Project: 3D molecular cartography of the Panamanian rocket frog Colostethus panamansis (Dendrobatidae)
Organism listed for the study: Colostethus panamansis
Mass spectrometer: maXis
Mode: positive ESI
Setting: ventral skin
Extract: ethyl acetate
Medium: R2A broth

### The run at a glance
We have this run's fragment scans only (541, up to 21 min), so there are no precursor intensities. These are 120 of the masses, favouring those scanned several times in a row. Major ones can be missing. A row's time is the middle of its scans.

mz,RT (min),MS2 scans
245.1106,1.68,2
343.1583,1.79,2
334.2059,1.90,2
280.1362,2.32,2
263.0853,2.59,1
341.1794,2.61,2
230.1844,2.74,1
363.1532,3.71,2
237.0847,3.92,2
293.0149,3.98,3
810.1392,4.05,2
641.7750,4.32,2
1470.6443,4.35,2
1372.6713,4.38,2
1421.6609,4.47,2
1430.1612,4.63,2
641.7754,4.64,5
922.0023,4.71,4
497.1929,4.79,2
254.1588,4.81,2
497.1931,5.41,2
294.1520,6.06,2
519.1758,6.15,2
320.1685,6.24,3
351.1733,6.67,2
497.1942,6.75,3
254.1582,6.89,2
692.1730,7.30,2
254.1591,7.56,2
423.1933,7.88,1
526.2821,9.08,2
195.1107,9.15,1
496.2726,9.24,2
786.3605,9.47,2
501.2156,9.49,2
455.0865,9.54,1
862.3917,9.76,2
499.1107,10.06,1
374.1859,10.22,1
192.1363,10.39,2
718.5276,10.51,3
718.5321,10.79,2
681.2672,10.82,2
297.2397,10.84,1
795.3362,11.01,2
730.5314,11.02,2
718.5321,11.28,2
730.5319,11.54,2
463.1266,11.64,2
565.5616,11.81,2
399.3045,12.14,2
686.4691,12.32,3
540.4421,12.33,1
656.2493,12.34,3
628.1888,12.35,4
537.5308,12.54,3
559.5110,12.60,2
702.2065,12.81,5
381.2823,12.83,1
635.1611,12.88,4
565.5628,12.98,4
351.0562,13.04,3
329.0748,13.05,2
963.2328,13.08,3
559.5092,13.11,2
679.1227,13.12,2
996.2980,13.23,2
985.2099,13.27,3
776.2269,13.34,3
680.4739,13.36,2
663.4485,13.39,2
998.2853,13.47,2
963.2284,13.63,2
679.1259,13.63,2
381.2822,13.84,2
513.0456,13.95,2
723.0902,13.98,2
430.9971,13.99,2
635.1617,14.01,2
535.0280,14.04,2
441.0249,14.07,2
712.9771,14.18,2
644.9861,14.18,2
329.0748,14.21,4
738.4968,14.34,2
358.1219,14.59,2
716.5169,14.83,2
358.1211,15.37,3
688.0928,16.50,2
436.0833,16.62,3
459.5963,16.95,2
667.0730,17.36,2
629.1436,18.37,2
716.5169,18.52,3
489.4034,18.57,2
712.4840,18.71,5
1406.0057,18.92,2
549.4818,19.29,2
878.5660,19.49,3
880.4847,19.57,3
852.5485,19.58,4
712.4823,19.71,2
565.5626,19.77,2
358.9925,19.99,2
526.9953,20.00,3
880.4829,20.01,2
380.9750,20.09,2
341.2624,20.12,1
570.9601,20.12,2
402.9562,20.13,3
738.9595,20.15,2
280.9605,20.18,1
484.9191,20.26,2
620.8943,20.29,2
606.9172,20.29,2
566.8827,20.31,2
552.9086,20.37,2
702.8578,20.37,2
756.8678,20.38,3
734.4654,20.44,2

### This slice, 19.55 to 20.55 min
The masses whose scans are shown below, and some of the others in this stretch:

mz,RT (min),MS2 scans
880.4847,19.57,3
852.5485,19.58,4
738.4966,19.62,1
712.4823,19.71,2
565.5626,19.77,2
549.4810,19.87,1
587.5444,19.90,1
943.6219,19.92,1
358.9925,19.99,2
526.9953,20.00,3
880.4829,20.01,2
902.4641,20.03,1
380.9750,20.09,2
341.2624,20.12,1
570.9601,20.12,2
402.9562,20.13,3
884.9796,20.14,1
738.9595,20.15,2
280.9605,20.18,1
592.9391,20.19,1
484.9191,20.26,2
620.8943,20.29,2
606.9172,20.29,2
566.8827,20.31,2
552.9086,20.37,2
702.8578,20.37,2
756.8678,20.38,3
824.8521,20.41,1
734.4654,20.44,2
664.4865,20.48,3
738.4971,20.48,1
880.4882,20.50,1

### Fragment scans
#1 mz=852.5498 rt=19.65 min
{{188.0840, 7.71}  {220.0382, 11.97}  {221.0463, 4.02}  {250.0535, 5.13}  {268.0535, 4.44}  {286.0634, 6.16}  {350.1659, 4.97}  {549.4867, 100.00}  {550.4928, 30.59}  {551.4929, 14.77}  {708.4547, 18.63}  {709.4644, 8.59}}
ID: Tentatively the lipid PI 34:2 (C43H79O13P, [M+NH4]+). This scan alone may not settle the call. Confidence 0.54.

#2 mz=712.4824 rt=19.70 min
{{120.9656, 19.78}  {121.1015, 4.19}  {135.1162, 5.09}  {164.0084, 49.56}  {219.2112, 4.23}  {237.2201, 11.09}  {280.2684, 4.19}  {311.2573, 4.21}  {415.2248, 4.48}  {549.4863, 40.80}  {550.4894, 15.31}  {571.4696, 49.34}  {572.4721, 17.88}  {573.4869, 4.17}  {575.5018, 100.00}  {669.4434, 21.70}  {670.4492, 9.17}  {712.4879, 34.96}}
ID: Ion C37H72NNaO8P+, likely [M+Na]+ of C37H72NO8P; structure open. Confidence 0.93. Class: Glycerophospholipids.

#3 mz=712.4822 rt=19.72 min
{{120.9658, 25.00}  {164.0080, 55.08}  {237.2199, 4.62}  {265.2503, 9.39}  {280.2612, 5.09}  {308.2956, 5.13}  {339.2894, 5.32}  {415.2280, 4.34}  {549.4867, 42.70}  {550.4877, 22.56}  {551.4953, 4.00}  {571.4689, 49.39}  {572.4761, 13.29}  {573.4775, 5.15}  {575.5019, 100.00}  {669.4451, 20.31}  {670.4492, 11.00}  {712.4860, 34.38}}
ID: Ion C37H72NNaO8P+, likely [M+Na]+ of C37H72NO8P; structure open. Confidence 0.93.

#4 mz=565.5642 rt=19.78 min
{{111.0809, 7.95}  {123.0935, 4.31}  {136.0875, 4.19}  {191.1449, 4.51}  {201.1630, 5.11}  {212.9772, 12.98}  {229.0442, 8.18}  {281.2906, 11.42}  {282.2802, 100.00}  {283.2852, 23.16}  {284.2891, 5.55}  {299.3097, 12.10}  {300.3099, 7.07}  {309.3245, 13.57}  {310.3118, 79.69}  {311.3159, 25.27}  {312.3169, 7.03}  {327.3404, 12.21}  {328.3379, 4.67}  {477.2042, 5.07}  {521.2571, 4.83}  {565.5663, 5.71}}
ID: Tentatively N-[2-(hexadecanoylamino)ethyl]octadecanamide, CCCCCCCCCCCCCCCCCC(=O)NCCNC(=O)CCCCCCCCCCCCCCC or a related isomer (C36H72N2O2, [M+H]+). Confidence 0.52. Class: Fatty Acyls.
Possible structures for C36H72N2O2 [M+H]+ (probability): N-[2-(hexadecanoylamino)ethyl]octadecanamide, CCCCCCCCCCCCCCCCCC(=O)NCCNC(=O)CCCCCCCCCCCCCCC, p=0.43; not listed, p=0.57

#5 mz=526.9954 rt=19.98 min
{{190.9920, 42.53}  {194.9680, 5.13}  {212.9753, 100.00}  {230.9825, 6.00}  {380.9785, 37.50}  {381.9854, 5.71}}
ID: Likely inorganic or metal-containing ion. Confidence 0.80.

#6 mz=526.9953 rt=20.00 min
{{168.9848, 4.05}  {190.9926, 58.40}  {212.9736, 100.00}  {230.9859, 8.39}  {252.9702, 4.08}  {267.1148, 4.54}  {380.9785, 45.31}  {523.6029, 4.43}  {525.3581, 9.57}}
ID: Likely inorganic or metal-containing ion. Confidence 0.80.

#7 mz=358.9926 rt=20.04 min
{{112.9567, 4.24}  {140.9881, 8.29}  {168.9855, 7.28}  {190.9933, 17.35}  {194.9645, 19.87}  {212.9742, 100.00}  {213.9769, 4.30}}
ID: Likely inorganic or metal-containing ion. Confidence 0.80.

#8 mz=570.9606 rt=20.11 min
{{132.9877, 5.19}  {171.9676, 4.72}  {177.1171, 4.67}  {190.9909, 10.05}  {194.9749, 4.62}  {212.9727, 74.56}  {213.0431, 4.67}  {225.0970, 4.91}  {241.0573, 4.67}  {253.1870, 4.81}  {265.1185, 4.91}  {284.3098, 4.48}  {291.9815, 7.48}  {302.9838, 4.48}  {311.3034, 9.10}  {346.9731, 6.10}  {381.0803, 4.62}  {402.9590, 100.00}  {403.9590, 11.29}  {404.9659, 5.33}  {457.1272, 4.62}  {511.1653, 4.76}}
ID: Likely inorganic or metal-containing ion. This scan alone may not settle the call. Confidence 0.59.

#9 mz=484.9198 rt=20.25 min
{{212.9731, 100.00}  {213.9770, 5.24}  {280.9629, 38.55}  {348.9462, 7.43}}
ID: Likely inorganic or metal-containing ion. Confidence 0.80.

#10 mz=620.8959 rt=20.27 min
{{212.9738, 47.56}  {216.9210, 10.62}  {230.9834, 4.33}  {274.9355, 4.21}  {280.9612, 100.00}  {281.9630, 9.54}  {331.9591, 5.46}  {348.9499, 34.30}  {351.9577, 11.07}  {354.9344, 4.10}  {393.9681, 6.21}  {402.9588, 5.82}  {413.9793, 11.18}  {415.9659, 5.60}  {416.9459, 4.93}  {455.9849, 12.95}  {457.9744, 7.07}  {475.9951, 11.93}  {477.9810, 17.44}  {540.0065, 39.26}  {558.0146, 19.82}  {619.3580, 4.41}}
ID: Likely inorganic or metal-containing ion. Confidence 0.80.

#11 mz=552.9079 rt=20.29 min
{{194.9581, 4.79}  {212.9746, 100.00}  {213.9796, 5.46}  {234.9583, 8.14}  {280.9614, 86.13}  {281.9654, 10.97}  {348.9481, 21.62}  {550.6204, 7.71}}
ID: Likely inorganic or metal-containing ion. Confidence 0.80.

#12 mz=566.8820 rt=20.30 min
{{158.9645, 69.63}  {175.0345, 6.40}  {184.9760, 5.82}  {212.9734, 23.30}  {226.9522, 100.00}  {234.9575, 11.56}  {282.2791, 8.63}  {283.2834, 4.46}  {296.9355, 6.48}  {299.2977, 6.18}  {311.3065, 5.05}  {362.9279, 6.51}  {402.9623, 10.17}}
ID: Likely inorganic or metal-containing ion. This scan alone may not settle the call. Confidence 0.78.

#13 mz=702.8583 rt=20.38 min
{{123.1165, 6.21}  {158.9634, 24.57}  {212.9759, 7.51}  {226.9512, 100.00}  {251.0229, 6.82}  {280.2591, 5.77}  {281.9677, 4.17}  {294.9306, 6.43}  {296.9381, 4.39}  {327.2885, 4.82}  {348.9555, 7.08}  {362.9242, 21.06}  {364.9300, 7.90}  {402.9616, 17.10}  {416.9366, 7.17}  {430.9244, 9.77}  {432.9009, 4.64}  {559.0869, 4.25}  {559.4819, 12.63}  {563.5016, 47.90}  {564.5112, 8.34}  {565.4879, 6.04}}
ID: Likely salt cluster ion. This scan alone may not settle the call. Confidence 0.77.

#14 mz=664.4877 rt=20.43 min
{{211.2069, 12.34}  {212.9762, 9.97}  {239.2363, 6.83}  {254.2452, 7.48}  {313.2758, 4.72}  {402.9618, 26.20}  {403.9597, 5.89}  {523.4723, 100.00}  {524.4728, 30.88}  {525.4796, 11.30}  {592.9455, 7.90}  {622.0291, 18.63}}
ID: PE 30:0, C35H70NO8P, [M+H]+; phosphatidylethanolamine by its class-specific fragments.

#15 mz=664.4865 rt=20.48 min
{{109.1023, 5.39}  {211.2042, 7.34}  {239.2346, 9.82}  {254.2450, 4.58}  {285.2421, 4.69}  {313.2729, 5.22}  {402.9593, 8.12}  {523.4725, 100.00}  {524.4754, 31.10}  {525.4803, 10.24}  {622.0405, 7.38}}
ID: Composition C35H71NO8P+; not identified further. Confidence 1.00.

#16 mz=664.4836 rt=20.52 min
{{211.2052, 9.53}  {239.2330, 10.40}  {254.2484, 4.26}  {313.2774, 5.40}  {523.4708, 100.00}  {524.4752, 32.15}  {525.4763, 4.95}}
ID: Composition C35H71NO8P+; not identified further. Confidence 1.00.

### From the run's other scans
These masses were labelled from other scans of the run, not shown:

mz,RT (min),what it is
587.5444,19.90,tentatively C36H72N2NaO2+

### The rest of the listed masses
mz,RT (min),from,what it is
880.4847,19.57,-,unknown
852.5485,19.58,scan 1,"tentatively PI 34:2, C43H79O13P [M+NH4]+"
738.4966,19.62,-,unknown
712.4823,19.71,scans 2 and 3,probably C37H72NO8P [M+Na]+
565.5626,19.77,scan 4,"tentatively N-[2-(hexadecanoylamino)ethyl]octadecanamide or an isomer, C36H72N2O2 [M+H]+, usually a lab contaminant"
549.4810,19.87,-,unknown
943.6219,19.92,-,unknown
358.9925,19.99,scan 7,probably an inorganic or metal-containing ion
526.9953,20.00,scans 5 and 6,probably an inorganic or metal-containing ion
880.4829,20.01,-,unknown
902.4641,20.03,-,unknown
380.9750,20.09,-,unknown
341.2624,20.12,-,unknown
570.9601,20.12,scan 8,probably an inorganic or metal-containing ion
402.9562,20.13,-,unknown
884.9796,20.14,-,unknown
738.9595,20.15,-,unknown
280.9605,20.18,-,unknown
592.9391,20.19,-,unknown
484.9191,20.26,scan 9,probably an inorganic or metal-containing ion
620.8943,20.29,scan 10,probably an inorganic or metal-containing ion
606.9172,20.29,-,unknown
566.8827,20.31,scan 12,probably an inorganic or metal-containing ion
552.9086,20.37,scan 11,probably an inorganic or metal-containing ion
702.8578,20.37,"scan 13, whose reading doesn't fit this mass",unknown
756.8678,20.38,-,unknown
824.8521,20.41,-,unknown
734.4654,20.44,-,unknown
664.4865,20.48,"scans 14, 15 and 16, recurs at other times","PE 30:0, C35H70NO8P [M+H]+ (perhaps background, or a peak's tail)"
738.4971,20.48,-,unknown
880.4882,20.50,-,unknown